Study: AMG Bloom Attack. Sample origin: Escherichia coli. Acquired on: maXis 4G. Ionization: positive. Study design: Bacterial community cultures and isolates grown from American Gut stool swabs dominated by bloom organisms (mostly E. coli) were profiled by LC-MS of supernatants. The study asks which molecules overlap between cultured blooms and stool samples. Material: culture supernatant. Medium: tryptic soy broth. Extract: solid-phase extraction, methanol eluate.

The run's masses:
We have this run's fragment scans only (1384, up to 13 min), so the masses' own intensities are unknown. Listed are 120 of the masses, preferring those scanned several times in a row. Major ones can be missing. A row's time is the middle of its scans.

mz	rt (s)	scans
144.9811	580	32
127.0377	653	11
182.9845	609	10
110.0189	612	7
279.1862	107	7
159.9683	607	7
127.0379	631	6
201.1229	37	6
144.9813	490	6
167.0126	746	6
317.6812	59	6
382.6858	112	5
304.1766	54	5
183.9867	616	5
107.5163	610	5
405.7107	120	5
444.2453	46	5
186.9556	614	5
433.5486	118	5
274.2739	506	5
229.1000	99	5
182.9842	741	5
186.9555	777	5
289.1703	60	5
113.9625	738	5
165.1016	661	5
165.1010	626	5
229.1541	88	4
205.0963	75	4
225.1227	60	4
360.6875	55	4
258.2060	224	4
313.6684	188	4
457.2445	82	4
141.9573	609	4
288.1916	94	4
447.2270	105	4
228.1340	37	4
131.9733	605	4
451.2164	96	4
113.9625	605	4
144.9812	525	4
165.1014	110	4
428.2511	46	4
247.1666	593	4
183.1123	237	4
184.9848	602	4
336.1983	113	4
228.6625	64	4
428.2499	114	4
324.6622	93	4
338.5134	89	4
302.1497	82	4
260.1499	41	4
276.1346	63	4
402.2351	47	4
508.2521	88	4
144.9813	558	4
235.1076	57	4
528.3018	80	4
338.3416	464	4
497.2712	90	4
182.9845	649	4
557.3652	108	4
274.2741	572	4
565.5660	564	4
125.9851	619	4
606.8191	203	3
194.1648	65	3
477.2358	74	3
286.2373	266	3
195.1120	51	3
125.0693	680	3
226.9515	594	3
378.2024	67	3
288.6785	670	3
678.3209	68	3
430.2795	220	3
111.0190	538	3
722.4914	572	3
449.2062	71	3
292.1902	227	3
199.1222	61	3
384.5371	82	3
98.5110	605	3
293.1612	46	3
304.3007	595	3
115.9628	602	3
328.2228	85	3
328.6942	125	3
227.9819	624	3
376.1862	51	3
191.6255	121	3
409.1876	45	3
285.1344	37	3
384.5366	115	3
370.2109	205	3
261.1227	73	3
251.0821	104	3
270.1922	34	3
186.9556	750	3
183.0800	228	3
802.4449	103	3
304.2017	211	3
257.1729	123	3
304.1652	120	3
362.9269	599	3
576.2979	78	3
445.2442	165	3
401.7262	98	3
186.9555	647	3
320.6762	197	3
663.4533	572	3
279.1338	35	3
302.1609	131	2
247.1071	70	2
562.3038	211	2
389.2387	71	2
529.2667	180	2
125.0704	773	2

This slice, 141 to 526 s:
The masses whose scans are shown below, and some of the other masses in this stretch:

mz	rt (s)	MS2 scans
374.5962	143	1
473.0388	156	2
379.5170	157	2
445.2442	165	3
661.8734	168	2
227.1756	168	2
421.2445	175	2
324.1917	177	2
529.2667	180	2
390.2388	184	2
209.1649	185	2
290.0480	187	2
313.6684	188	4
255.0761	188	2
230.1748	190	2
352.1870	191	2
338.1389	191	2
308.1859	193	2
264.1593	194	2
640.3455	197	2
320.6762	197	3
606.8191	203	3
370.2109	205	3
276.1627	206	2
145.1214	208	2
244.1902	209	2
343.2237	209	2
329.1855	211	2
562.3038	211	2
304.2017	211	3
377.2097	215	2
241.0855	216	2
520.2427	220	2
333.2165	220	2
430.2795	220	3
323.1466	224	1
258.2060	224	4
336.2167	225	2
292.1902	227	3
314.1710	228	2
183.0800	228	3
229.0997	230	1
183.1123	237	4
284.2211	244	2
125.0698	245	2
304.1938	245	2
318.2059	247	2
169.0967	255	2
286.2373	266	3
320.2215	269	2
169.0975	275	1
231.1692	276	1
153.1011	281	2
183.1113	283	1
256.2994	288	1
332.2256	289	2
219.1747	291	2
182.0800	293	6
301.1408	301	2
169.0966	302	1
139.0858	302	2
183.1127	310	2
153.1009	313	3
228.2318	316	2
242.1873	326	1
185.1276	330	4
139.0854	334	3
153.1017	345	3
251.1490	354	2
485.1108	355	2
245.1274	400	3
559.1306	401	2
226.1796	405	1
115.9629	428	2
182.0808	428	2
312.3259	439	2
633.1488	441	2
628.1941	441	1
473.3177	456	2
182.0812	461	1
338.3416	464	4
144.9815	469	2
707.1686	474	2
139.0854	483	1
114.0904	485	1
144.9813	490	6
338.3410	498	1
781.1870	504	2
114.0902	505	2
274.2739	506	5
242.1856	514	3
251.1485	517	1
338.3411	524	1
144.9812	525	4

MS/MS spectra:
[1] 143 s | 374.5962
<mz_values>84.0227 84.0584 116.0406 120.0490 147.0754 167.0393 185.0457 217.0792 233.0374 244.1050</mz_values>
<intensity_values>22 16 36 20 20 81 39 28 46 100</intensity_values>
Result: Low-mass fragments fit 147.0754 C5H11N2O3+. Formula: undetermined. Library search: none.

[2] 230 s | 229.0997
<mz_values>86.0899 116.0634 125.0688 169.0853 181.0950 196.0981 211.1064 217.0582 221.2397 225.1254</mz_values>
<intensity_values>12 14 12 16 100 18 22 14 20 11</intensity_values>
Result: Tentative composition C10H17N2O2S+. The call may need more than this one scan. Much of the strong signal is not assigned to this ion.

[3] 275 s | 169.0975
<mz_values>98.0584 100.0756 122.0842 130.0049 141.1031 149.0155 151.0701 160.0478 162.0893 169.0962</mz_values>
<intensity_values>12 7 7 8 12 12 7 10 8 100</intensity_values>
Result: Tentative composition C8H13N2O2+. This scan alone may not settle the call.

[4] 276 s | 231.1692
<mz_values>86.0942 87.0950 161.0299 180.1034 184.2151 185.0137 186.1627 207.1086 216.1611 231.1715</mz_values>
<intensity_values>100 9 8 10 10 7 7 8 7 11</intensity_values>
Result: The ion is C11H23N2O3+. This scan alone may not settle the call. Much of the strong signal is not assigned to this ion.

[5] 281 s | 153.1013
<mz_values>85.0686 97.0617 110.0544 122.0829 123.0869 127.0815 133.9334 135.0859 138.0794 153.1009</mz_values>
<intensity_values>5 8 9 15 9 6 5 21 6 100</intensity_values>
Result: The ion is C8H13N2O+. This scan alone may not settle the call.

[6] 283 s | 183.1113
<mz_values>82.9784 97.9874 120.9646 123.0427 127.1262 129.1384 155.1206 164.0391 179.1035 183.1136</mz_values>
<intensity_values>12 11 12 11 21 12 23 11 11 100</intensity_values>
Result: Formula: undetermined. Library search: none.

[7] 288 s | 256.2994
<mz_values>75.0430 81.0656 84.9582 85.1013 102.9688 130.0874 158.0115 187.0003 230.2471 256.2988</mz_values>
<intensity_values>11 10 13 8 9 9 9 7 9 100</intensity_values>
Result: Low-mass fragments fit 85.1013 C6H13+. Formula: undetermined. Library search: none.

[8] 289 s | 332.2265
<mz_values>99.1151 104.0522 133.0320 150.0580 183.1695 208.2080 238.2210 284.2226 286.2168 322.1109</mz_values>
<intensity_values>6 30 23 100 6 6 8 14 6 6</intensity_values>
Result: [M+H]+ of C17H33NO3S; a weak lead is Met-C12:0, CCCCCCCCCCCC(=O)NC(CCSC)C(=O)O or something close to it. Confidence 0.70. Likely class: Carboxylic acids and derivatives. This scan alone may not settle the call.
Possible structures for C17H33NO3S [M+H]+ (probability): Met-C12:0, CCCCCCCCCCCC(=O)NC(CCSC)C(=O)O 35% | not listed 65%
Annotated peaks: 286.2168 = C16H32NOS+ loss of CH2O2 | 150.0580 = C5H12NO2S+ loss of C12H22O | 104.0522 = C4H10NS+

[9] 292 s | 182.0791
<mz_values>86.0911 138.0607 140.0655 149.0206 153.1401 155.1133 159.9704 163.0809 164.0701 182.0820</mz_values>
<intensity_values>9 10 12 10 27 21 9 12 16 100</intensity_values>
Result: Formula: undetermined. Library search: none.

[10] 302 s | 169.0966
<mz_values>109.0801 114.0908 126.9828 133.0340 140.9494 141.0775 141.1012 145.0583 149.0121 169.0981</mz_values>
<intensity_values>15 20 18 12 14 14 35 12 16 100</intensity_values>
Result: Neutral losses: CO to 141.1012. Low-mass fragments fit 114.0908 C6H12NO+. Formula: undetermined. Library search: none.

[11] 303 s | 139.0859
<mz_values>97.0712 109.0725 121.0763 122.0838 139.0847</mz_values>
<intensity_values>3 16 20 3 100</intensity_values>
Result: C7H11N2O+; most likely C7H10N2O as [M+H]+. No structure assigned.

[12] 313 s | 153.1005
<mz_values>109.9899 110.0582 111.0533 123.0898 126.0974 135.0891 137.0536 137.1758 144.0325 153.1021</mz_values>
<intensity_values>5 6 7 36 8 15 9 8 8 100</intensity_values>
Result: Neutral losses: H2O to 135.0891, CH2O to 123.0898, C3H6 to 111.0533. Formula: undetermined. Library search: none.

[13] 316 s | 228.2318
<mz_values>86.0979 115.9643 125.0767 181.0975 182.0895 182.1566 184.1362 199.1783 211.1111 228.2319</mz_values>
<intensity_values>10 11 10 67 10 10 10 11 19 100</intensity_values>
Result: Tentative composition C14H30NO+. The call may need more than this one scan.

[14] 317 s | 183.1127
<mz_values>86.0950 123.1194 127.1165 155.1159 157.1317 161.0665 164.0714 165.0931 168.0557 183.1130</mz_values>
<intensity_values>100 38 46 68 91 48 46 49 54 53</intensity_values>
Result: Tentative composition C9H15N2O2+.

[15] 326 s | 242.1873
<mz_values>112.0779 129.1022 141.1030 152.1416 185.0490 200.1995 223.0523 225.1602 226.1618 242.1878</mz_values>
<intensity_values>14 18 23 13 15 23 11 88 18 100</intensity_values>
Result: Neutral losses: NH3 to 225.1602. Low-mass fragments fit 152.1416 C10H18N+. Formula: undetermined. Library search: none.

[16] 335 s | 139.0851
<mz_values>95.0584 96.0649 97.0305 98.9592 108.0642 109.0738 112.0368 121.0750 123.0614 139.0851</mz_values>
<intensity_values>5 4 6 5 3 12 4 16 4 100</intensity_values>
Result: Neutral losses: H2O to 121.0750, CH2O to 109.0738. Low-mass fragments fit 121.0750 C7H9N2+. Formula: undetermined. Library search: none.

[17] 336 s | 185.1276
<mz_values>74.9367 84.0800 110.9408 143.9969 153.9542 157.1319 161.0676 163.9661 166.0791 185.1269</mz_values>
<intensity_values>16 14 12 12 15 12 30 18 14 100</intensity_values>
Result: Tentative composition C9H17N2O2+. This scan alone may not settle the call. Much of the strong signal is not assigned to this ion.

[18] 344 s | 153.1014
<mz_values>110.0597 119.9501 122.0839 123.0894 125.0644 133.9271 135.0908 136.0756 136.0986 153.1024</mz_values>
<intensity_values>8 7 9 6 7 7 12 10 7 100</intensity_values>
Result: C8H13N2O+; most likely C8H12N2O as [M+H]+. No structure assigned. Confidence 0.76.
Annotated peaks: 153.1024 = C8H13N2O+ (precursor) | 136.0986 = C8H12N2+• | 136.0756 = C8H10NO+ loss of NH3 | 135.0908 = C8H11N2+ loss of H2O | 122.0839 = C7H10N2+• | 110.0597 = C6H8NO+ loss of C2H5N

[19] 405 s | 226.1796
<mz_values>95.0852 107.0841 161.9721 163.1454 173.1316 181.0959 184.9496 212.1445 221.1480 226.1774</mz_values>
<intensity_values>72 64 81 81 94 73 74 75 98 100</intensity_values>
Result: The ion is C13H24NO2+. Much of the strong signal is not assigned to this ion.

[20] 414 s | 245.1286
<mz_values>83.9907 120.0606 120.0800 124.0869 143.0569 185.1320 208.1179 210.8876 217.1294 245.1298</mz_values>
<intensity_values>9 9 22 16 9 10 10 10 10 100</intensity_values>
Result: Low-mass fragments fit 120.0800 C8H10N+. Often a marker: 120.0800 (phenylalanine immonium); isomers are possible. Formula: undetermined. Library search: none.

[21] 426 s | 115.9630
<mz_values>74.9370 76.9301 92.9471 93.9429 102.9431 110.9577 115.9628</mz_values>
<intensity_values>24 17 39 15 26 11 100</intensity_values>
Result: Reads as inorganic or metal-containing ion. This scan alone may not settle the call. Confidence 0.69.

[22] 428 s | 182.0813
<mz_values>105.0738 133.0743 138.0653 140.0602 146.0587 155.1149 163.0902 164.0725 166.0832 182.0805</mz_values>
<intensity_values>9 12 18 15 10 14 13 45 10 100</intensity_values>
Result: The ion is C9H12NO3+. This scan alone may not settle the call.

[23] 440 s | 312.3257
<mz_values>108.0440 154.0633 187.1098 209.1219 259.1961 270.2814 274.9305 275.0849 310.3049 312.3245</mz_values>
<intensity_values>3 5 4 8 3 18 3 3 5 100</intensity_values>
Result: The ion is C20H42NO+. This scan alone may not settle the call.

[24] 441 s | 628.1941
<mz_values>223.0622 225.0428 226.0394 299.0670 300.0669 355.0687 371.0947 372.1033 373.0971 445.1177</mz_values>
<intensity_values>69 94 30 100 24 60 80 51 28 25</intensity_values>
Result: Reads as siloxane background ion. This scan alone may not settle the call. Confidence 0.93.

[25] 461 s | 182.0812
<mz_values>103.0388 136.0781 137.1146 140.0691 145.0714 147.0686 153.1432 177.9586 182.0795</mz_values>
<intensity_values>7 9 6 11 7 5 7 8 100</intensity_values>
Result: C9H12NO3+; most likely C9H11NO3 as [M+H]+. No structure assigned.

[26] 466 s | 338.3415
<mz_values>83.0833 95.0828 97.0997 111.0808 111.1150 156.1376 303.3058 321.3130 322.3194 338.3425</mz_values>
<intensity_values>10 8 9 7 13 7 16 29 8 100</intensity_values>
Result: Neutral losses: NH3 to 321.3130. Low-mass fragments fit 156.1376 C9H18NO+. Formula: undetermined. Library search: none.

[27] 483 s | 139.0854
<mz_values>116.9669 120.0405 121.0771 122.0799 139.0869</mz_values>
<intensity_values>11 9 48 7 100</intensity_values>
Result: The ion is C7H11N2O+. This scan alone may not settle the call.

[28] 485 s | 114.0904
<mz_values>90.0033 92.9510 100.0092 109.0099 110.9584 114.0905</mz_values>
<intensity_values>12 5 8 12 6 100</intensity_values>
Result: Tentative composition C6H12NO+. This scan alone may not settle the call.

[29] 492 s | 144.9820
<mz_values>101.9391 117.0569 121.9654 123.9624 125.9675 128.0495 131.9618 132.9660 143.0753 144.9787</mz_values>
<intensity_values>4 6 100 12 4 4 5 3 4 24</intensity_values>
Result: Reads as inorganic or metal-containing ion. Confidence 0.80.

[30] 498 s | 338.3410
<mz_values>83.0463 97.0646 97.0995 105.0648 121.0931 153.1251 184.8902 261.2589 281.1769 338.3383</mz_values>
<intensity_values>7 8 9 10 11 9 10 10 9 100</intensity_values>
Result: Tentative composition C22H44NO+. This scan alone may not settle the call.

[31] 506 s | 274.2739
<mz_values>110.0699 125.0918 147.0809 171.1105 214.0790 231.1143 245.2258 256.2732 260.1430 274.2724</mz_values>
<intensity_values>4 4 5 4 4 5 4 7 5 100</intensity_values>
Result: Tentative composition C16H36NO2+. This scan alone may not settle the call.

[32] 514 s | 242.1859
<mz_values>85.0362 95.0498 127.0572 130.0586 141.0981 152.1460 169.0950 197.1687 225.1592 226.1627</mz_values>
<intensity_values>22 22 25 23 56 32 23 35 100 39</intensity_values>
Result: Neutral losses: NH3 to 225.1592. Formula: undetermined. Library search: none.

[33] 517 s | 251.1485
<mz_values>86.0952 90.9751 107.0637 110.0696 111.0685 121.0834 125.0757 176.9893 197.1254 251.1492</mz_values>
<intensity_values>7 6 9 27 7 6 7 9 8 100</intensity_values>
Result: Tentative composition C12H19N4O2+. This scan alone may not settle the call.

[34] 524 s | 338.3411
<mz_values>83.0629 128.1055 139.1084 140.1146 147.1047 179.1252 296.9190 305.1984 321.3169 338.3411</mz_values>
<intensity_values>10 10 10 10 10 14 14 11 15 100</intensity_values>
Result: The ion is C22H44NO+. This scan alone may not settle the call.

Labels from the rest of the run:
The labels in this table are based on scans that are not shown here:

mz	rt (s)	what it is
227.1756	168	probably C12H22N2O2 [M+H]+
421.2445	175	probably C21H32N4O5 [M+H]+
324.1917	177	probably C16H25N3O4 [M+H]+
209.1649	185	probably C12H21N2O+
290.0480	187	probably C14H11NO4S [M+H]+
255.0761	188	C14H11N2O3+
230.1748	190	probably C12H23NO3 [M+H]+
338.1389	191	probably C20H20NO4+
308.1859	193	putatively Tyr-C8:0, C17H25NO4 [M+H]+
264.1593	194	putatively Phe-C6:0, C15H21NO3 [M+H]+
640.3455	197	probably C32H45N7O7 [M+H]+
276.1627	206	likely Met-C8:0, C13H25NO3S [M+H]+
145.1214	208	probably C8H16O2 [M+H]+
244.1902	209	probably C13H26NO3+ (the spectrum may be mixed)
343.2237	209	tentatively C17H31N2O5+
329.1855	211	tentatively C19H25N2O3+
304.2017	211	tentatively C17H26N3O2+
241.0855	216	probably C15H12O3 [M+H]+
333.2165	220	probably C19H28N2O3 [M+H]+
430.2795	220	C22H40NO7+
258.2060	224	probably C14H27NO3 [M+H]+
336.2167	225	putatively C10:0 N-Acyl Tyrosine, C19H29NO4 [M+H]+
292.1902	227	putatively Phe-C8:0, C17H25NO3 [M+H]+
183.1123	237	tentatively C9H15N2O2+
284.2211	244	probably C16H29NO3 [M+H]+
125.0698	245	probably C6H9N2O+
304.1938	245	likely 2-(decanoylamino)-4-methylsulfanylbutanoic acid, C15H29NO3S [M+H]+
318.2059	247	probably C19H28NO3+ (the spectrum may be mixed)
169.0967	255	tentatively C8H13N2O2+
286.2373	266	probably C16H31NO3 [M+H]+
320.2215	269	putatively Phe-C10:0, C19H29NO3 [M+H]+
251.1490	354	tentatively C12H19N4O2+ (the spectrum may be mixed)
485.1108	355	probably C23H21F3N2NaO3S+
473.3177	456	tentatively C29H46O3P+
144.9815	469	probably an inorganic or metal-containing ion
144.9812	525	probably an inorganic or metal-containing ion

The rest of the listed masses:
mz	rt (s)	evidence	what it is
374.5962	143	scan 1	unassigned
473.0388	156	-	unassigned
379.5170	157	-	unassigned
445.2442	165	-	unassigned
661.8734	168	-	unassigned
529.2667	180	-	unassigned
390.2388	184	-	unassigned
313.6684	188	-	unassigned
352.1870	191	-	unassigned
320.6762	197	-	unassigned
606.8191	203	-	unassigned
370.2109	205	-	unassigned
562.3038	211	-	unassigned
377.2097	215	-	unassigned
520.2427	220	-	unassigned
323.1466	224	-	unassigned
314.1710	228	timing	probably [M+Na]+ of the molecule that gives 292.1902 (putatively Phe-C8:0)
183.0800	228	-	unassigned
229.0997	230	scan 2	tentatively C10H17N2O2S+ (the spectrum may be mixed)
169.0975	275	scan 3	tentatively C8H13N2O2+
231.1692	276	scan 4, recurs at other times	probably C11H23N2O3+ (the spectrum may be mixed) (perhaps background, or a peak's tail)
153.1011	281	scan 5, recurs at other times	probably C8H13N2O+ (perhaps background, or a peak's tail)
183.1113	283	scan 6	unassigned
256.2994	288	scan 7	unassigned
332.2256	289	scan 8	tentatively Met-C12:0 or an isomer, C17H33NO3S [M+H]+
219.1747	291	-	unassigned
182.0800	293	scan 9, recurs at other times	unassigned (perhaps background, or a peak's tail)
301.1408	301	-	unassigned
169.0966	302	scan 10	unassigned
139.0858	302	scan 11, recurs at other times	probably C7H10N2O [M+H]+ (perhaps background, or a peak's tail)
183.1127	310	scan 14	tentatively C9H15N2O2+
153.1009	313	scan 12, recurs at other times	unassigned (perhaps background, or a peak's tail)
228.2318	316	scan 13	tentatively C14H30NO+
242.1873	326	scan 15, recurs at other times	unassigned (perhaps background, or a peak's tail)
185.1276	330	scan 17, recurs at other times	tentatively C9H17N2O2+ (the spectrum may be mixed) (perhaps background, or a peak's tail)
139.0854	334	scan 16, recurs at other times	unassigned (perhaps background, or a peak's tail)
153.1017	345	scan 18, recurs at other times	probably C8H12N2O [M+H]+ (perhaps background, or a peak's tail)
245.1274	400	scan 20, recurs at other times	unassigned (perhaps background, or a peak's tail)
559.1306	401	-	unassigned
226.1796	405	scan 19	probably C13H24NO2+ (the spectrum may be mixed)
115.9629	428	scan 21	probably an inorganic or metal-containing ion
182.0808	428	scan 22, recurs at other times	probably C9H12NO3+ (perhaps background, or a peak's tail)
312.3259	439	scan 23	probably C20H42NO+
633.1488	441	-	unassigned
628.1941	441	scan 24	probably a siloxane background ion
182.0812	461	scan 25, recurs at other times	probably C9H11NO3 [M+H]+ (perhaps background, or a peak's tail)
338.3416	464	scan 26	unassigned
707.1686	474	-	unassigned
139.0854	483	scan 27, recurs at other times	probably C7H11N2O+ (perhaps background, or a peak's tail)
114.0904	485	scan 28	tentatively C6H12NO+
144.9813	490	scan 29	probably an inorganic or metal-containing ion
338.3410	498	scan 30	tentatively C22H44NO+
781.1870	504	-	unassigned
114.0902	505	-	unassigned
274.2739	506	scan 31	tentatively C16H36NO2+
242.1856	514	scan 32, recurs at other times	unassigned (perhaps background, or a peak's tail)
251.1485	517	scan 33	tentatively C12H19N4O2+
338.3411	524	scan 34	probably C22H44NO+

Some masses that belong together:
- At 227 s, 2 masses probably come from one molecule, putatively Phe-C8:0 (C17H25NO3): 292.1902 [M+H]+ and 314.1710 [M+Na]+.